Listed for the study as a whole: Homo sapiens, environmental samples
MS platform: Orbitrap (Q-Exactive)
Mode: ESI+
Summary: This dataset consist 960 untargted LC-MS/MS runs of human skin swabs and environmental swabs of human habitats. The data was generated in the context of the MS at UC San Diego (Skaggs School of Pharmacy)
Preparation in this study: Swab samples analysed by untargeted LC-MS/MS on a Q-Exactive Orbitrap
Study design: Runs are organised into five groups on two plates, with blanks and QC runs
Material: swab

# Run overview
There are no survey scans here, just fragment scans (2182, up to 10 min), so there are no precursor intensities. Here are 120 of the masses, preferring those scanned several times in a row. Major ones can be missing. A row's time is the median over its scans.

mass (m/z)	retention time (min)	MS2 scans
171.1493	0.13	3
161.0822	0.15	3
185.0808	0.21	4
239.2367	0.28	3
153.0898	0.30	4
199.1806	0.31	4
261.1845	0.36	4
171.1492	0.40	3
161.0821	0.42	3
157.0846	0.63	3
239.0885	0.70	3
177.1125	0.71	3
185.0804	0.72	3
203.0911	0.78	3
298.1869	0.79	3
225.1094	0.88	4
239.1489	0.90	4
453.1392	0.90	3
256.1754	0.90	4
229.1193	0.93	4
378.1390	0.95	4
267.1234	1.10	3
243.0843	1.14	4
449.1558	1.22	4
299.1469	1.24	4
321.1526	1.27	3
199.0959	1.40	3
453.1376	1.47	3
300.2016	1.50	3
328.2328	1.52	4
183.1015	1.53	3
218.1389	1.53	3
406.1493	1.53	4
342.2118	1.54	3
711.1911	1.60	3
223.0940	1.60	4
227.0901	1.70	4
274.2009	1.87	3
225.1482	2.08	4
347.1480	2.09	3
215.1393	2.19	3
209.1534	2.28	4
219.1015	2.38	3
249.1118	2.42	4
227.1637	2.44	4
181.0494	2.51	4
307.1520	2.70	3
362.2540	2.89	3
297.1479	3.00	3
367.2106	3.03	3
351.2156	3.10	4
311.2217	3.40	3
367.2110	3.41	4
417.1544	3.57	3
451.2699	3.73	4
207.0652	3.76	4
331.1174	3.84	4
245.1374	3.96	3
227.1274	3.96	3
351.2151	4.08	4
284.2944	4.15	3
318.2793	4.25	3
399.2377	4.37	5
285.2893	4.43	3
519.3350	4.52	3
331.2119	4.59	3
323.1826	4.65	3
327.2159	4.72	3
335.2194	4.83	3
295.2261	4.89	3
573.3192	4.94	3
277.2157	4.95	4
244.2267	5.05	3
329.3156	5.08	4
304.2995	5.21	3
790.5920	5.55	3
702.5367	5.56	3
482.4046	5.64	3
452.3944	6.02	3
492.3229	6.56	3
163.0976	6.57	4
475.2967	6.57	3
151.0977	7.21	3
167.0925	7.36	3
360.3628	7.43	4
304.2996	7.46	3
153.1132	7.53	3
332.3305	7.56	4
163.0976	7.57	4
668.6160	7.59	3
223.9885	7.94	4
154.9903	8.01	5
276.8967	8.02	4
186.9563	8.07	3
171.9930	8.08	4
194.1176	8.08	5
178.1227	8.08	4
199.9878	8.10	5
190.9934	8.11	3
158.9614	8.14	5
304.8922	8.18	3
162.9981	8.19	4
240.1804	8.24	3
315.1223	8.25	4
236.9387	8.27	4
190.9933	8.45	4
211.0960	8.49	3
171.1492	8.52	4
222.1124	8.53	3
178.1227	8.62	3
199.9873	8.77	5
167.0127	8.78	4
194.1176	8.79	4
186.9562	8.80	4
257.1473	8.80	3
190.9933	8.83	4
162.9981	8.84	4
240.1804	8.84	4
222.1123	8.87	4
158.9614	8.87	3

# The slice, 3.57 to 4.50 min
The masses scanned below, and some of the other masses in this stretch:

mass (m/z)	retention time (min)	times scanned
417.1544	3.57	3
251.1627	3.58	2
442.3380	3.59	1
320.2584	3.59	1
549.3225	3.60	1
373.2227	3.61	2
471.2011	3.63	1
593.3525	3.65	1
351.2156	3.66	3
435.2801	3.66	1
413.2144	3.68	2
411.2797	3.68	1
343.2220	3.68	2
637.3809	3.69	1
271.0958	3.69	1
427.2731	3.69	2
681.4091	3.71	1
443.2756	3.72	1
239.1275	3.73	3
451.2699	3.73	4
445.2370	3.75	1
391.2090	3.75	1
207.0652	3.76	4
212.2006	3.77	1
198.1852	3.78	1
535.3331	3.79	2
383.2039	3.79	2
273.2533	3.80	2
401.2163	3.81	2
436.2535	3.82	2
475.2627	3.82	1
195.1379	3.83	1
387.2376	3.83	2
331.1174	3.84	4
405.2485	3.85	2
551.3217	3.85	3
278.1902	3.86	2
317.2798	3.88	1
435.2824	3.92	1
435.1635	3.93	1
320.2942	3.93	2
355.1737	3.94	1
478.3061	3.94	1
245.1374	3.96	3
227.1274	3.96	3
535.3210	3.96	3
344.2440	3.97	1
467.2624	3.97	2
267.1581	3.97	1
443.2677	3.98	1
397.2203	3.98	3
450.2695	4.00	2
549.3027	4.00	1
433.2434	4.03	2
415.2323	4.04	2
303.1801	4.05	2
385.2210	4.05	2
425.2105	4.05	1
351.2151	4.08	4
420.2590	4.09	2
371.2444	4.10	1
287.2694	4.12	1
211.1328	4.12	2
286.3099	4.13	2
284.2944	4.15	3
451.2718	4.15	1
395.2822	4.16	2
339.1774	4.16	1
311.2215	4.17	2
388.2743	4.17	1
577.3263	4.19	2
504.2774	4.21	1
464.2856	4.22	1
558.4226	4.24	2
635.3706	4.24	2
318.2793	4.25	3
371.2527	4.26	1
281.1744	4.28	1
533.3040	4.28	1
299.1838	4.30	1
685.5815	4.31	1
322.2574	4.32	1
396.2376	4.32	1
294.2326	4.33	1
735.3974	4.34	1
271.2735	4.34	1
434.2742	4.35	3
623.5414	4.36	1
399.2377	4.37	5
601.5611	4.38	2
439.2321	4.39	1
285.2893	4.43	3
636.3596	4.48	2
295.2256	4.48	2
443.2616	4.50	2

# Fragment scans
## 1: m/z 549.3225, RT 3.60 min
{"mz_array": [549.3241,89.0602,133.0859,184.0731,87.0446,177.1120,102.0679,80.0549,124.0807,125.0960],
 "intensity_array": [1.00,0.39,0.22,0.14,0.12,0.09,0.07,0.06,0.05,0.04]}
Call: By mass alone: 133.0859 C6H13O3+, 89.0602 C4H9O2+, 87.0446 C4H7O2+. No confident formula. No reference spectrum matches.

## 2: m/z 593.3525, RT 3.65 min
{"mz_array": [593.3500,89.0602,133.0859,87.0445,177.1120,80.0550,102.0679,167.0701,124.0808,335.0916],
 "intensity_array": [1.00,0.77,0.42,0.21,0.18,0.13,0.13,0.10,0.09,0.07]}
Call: Likely formula C27H54O12 ([M+Na]+, ion C27H54NaO12+). This ion alone may not settle the call.

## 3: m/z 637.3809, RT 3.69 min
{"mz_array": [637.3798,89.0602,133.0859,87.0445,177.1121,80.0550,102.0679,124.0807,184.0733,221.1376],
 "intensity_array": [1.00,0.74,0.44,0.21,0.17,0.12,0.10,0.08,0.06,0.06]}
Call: By mass alone: 133.0859 C6H13O3+, 89.0602 C4H9O2+, 87.0445 C4H7O2+. Candidate ion formulas, none certain: C31H57O13+ 0.17. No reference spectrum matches.

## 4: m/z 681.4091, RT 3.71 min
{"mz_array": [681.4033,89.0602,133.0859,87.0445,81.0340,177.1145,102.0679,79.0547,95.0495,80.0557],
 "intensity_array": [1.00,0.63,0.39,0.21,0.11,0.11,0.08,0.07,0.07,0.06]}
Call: By mass alone: 133.0859 C6H13O3+, 89.0602 C4H9O2+, 87.0445 C4H7O2+, 81.0340 C5H5O+, 79.0547 C6H7+. No confident formula. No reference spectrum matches.

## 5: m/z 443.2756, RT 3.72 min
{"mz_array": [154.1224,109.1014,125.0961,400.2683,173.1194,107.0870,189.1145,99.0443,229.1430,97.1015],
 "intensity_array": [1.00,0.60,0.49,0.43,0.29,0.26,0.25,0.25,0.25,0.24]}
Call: Best ion formula, uncertain: C25H40NaO5+. This spectrum alone may not be enough to confirm it.

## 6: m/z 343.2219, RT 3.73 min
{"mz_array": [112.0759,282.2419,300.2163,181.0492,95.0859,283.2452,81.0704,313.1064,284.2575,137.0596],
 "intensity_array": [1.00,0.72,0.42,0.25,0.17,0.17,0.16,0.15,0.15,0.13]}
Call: Losses from the precursor: HNCO to 300.2163. Best ion formula, uncertain: C17H31N2O5+. This scan alone may not settle the call.

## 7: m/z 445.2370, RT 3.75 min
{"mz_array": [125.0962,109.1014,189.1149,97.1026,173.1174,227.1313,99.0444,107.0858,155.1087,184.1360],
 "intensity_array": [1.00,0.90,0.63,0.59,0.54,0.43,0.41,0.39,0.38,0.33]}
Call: By mass alone: 173.1174 C9H17O3+, 109.1014 C8H13+, 107.0858 C8H11+, 99.0444 C5H7O2+. Candidate ion formulas, none certain: C21H37N2O6S+ 0.10. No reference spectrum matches.

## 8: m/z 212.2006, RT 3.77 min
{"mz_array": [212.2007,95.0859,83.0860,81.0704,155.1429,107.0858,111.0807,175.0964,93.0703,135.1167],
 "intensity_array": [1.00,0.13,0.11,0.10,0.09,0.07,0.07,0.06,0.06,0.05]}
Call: Fragment formulas: 95.0859 C7H11+, 83.0860 C6H11+, 81.0704 C6H9+. Likely formula C13H25NO ([M+H]+, ion C13H26NO+).

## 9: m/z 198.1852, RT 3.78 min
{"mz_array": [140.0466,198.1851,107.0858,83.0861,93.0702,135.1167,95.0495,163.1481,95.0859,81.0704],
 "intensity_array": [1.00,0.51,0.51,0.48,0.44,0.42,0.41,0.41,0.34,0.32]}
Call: Losses from the precursor: H2O + NH3 to 163.1481. Fragment formulas: 163.1481 C12H19+, 135.1167 C10H15+, 107.0858 C8H11+, 95.0495 C6H7O+, 93.0702 C7H9+, 83.0861 C6H11+. Likely formula C12H23NO ([M+H]+, ion C12H24NO+).

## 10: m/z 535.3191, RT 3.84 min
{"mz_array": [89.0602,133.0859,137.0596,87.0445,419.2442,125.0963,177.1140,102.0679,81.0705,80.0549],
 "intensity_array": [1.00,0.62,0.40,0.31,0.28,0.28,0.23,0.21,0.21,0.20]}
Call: By mass alone: 133.0859 C6H13O3+, 89.0602 C4H9O2+, 87.0445 C4H7O2+, 81.0705 C6H9+. Candidate ion formulas, none certain: C30H48O6P+ 0.39. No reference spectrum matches.

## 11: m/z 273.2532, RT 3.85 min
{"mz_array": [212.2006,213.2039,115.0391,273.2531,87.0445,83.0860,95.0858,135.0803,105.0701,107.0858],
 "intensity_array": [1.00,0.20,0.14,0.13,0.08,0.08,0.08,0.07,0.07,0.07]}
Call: Best ion formula, uncertain: C15H33N2O2+. This scan alone may not settle the call.

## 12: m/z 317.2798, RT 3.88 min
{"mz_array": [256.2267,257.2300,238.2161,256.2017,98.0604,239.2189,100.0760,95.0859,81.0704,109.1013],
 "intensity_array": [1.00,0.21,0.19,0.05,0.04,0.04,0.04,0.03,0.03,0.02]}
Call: Candidate ion formulas, none certain: C17H37N2O3+ 0.30. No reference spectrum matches.

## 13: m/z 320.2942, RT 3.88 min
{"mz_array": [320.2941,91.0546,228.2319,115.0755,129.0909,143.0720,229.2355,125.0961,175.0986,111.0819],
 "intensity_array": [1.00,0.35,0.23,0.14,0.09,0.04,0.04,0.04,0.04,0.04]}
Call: Peaks explained: 228.2319 C14H30NO+, 91.0546 C7H7+. Likely formula C21H38NO ([M]+, ion C21H38NO+). Class: Benzene and substituted derivatives.

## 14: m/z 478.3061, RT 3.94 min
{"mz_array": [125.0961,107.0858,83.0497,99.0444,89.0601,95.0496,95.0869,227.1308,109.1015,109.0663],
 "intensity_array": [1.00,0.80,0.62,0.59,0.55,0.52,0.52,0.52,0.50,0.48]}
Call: By mass alone: 107.0858 C8H11+, 99.0444 C5H7O2+, 95.0496 C6H7O+, 89.0601 C4H9O2+, 83.0497 C5H7O+. No confident formula. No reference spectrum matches.

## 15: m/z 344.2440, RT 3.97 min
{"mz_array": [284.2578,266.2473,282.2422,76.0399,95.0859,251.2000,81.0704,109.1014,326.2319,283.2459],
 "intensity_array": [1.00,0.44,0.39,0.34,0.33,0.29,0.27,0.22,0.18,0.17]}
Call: Fragments: 282.2422 C17H32NO2+, 266.2473 C17H32NO+, 251.2000 C16H27O2+, 95.0859 C7H11+, 81.0704 C6H9+, 76.0399 C2H6NO2+. Likely formula C18H33NO5 ([M+H]+, ion C18H34NO5+).

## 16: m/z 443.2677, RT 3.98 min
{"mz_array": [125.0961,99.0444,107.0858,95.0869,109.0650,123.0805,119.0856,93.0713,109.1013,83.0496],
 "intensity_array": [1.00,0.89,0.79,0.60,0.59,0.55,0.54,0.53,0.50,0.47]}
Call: By mass alone: 119.0856 C9H11+, 109.1013 C8H13+, 109.0650 C7H9O+, 107.0858 C8H11+, 99.0444 C5H7O2+. No confident formula. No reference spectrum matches.

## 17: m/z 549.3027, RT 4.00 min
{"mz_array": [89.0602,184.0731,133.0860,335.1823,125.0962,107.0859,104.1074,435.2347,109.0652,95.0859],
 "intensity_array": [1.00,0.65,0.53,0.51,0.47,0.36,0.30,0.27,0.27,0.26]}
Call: By mass alone: 133.0860 C6H13O3+, 109.0652 C7H9O+, 107.0859 C8H11+, 104.1074 C5H14NO+, 89.0602 C4H9O2+. No confident formula. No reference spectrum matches.

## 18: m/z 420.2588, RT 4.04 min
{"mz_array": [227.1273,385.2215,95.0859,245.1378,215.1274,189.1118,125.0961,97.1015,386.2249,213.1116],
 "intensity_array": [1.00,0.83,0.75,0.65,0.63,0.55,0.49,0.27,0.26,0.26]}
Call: Losses from the precursor: H2O + NH3 to 385.2215. Fragment formulas: 385.2215 C20H33O7+, 227.1273 C12H19O4+, 95.0859 C7H11+. Best ion formula, uncertain: C20H38NO8+.

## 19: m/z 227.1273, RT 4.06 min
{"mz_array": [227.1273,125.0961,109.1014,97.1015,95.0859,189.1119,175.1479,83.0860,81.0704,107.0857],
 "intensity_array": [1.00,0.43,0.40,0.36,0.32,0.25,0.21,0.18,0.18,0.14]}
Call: Assigned product ions: 189.1119 C9H17O4+, 109.1014 C8H13+, 97.1015 C7H13+, 95.0859 C7H11+. Ion formula C12H19O4+; adduct and structure open. Possibly formed in the source.

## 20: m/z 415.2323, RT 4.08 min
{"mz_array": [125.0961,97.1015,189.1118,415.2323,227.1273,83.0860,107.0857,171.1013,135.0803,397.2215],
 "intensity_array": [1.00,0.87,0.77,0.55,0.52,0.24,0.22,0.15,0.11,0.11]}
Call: Peaks explained: 189.1118 C9H17O4+, 97.1015 C7H13+. Ion formula C21H35O8+; adduct and structure open.

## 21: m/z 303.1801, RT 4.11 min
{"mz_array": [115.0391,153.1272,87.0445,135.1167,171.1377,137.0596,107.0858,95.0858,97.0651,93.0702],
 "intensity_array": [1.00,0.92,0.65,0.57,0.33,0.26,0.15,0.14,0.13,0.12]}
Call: Losses from the precursor: C5H8O4 to 171.1377. Assigned product ions: 153.1272 C10H17O+, 115.0391 C5H7O3+. Likely formula C15H26O6 ([M+H]+, ion C15H27O6+).

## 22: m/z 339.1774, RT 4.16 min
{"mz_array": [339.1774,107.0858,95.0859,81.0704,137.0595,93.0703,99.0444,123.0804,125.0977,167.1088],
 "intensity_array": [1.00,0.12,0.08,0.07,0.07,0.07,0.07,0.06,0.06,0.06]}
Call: Ion formula C16H28NaO6+; adduct and structure open. This ion alone may not settle the call.

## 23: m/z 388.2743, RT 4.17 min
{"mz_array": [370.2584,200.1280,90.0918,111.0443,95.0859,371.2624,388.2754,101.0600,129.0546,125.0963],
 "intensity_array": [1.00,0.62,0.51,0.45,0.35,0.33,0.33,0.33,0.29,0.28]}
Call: By mass alone: 129.0546 C6H9O3+, 111.0443 C6H7O2+, 101.0600 C5H9O2+, 95.0859 C7H11+, 90.0918 C4H12NO+. No confident formula. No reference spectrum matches.

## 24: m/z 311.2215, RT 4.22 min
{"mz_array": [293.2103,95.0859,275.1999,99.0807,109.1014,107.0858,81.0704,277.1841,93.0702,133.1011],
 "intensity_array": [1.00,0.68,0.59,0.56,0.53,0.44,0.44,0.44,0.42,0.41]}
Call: Fragments: 293.2103 C18H29O3+, 275.1999 C18H27O2+, 109.1014 C8H13+, 107.0858 C8H11+, 99.0807 C6H11O+, 95.0859 C7H11+. Ion formula C18H31O4+; adduct and structure open.

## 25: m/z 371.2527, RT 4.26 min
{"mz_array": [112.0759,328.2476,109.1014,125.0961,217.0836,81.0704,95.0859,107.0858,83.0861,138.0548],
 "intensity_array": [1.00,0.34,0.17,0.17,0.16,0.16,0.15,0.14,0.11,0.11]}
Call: Losses from the precursor: HNCO to 328.2476. Candidate ion formulas, none certain: C19H35N2O5+ 0.79. If right, neutral C19H34N2O5, [M+H]+. Assuming C19H35N2O5+: peaks explained: 328.2476 C18H34NO4+, 112.0759 C6H10NO+, 109.1014 C8H13+, 81.0704 C6H9+. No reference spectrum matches.

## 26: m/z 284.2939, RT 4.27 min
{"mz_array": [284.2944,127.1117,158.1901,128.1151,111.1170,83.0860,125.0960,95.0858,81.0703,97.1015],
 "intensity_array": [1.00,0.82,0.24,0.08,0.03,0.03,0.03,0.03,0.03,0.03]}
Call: Fragments: 158.1901 C10H24N+, 127.1117 C8H15O+. Likely formula C18H37NO ([M+H]+, ion C18H38NO+).

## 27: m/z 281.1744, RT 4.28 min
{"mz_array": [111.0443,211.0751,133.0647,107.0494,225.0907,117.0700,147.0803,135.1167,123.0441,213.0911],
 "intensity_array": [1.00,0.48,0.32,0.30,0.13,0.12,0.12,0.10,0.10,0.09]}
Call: Losses from the precursor: C6H10O4 to 135.1167. Fragments: 133.0647 C9H9O+, 117.0700 C9H9+, 111.0443 C6H7O2+, 107.0494 C7H7O+. Likely formula C16H24O4 ([M+H]+, ion C16H25O4+).
Ranked candidates for C16H24O4 [M+H]+:
  0.14 CC1CCCC=CC2CC(O)CC2C(O)C=CC(=O)O1
  0.04 10-(4-hydroxyphenoxy)decanoic acid, O=C(O)CCCCCCCCCOc1ccc(O)cc1
  0.82 something else

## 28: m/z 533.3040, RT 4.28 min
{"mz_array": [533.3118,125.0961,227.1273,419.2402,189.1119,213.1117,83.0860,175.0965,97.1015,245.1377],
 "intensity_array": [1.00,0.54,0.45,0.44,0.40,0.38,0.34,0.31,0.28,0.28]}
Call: By mass alone: 97.1015 C7H13+, 83.0860 C6H11+. No confident formula. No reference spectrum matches.

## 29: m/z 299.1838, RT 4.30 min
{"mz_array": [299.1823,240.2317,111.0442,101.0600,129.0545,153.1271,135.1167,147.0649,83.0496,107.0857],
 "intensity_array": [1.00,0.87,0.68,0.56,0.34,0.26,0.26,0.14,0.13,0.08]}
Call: Losses from the precursor: C6H10O4 to 153.1271. By mass alone: 135.1167 C10H15+, 111.0442 C6H7O2+, 107.0857 C8H11+, 101.0600 C5H9O2+, 83.0496 C5H7O+. No confident formula. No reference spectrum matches.

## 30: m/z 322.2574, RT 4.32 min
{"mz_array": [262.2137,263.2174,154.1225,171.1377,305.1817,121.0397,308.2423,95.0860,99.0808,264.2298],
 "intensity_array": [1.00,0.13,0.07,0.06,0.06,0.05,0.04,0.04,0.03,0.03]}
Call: Best ion formula, uncertain: C16H36NO5+. This scan alone may not settle the call.

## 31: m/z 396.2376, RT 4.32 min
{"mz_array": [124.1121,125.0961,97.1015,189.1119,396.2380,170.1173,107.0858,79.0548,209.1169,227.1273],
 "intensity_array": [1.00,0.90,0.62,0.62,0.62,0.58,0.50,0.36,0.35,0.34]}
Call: Peaks explained: 189.1119 C9H17O4+, 124.1121 C8H14N+, 97.1015 C7H13+. Best ion formula, uncertain: C21H34NO6+.

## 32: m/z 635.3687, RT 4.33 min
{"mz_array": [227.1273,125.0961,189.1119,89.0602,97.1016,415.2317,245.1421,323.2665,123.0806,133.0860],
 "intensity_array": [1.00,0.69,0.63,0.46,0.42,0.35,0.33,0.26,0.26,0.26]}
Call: By mass alone: 133.0860 C6H13O3+, 97.1016 C7H13+, 89.0602 C4H9O2+. No confident formula. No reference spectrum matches.

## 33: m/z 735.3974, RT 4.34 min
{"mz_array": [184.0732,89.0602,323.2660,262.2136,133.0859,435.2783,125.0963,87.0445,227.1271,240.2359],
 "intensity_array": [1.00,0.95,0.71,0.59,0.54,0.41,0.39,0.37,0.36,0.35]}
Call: By mass alone: 133.0859 C6H13O3+, 89.0602 C4H9O2+, 87.0445 C4H7O2+. No confident formula. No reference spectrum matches.

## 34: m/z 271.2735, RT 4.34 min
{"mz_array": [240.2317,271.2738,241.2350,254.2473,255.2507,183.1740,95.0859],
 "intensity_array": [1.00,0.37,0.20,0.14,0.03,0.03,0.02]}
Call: Losses from the precursor: NH3 to 254.2473, CH5N to 240.2317. Assigned product ions: 254.2473 C16H32NO+, 240.2317 C15H30NO+. Tentatively N-[3-(methylamino)propyl]dodecanamide, CCCCCCCCCCCC(=O)NCCCNC or a related isomer (C16H34N2O, [M+H]+).

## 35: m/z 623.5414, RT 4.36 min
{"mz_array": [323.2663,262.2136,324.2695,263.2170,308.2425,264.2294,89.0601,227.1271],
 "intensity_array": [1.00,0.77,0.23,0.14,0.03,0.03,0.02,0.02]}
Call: Best ion formula, uncertain: C34H72N4NaO4+.

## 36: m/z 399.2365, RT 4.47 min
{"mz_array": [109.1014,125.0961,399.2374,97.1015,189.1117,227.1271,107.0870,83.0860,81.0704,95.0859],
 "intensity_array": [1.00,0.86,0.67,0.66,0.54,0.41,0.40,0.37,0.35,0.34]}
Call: Assigned product ions: 109.1014 C8H13+, 97.1015 C7H13+. Likely formula C21H34O7 ([M+H]+, ion C21H35O7+).

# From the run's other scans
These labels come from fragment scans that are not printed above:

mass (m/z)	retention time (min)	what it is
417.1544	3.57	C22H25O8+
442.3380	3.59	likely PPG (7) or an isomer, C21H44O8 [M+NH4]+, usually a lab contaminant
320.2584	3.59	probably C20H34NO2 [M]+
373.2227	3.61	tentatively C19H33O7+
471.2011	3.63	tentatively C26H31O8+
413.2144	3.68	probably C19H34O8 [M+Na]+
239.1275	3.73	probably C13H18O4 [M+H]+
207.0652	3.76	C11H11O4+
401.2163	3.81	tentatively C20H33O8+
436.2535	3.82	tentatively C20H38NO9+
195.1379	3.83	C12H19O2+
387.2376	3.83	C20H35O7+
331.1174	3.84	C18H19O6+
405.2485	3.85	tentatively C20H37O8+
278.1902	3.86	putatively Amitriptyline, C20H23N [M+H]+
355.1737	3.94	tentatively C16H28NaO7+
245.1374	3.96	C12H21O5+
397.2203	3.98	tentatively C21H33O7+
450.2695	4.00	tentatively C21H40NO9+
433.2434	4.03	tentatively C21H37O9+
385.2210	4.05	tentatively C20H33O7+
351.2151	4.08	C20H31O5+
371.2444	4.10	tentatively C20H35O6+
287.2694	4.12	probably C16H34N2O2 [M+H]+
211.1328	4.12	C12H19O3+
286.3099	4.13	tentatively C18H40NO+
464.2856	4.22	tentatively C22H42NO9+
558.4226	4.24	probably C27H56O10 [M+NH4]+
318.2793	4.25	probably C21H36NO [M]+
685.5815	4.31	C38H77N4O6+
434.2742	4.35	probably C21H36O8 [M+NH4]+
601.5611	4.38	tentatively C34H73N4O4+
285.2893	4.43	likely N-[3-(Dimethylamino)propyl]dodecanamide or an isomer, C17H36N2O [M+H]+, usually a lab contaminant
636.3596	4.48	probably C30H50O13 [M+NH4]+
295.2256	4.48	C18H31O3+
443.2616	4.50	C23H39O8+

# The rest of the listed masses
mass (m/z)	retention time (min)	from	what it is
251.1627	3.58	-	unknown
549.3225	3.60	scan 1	unknown
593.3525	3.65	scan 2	probably C27H54O12 [M+Na]+
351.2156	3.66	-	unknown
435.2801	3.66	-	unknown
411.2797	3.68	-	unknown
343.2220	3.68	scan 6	tentatively C17H31N2O5+
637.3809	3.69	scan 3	unknown
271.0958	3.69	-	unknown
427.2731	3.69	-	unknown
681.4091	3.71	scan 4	unknown
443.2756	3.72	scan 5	tentatively C25H40NaO5+
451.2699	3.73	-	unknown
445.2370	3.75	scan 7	unknown
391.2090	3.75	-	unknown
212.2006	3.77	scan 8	probably C13H25NO [M+H]+
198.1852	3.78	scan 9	probably C12H23NO [M+H]+
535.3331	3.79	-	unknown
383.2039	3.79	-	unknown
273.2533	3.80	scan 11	tentatively C15H33N2O2+
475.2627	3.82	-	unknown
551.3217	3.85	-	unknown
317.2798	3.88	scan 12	unknown
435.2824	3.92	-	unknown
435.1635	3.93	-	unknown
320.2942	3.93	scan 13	probably C21H38NO [M]+
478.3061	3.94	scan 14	unknown
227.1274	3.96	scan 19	C12H19O4+
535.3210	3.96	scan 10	unknown
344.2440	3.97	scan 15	probably C18H33NO5 [M+H]+
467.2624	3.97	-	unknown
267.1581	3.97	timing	probably [M+H-2H2O]+ of the molecule that gives 303.1801 (C15H26O6)
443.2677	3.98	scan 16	unknown
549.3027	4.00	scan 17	unknown
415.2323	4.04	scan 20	C21H35O8+
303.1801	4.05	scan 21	probably C15H26O6 [M+H]+
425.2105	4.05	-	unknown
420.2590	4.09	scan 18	tentatively C20H38NO8+
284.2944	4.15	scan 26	probably C18H37NO [M+H]+
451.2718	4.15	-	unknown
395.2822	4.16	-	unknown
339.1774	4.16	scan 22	probably C16H28NaO6+
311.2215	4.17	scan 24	C18H31O4+
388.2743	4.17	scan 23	unknown
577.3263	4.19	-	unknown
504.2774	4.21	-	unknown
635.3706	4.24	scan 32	unknown
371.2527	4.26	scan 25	unknown
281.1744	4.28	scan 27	probably C16H24O4 [M+H]+
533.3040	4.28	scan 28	unknown
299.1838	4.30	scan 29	unknown
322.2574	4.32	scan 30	tentatively C16H36NO5+
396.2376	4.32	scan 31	tentatively C21H34NO6+
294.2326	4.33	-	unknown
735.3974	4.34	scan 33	unknown
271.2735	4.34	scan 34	tentatively N-[3-(methylamino)propyl]dodecanamide or an isomer, C16H34N2O [M+H]+, usually a lab contaminant
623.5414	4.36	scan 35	tentatively C34H72N4NaO4+
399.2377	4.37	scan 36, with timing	probably [M+H-H2O]+ of the molecule that gives 434.2742 (C21H36O8)
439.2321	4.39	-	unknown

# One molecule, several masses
- At 4.05 min, 2 masses probably come from one molecule, C15H26O6: 303.1801 [M+H]+ and 267.1581 [M+H-2H2O]+.
- At 4.35 min, 2 masses probably come from one molecule, C21H36O8: 434.2742 [M+NH4]+ and 399.2377 [M+H-H2O]+.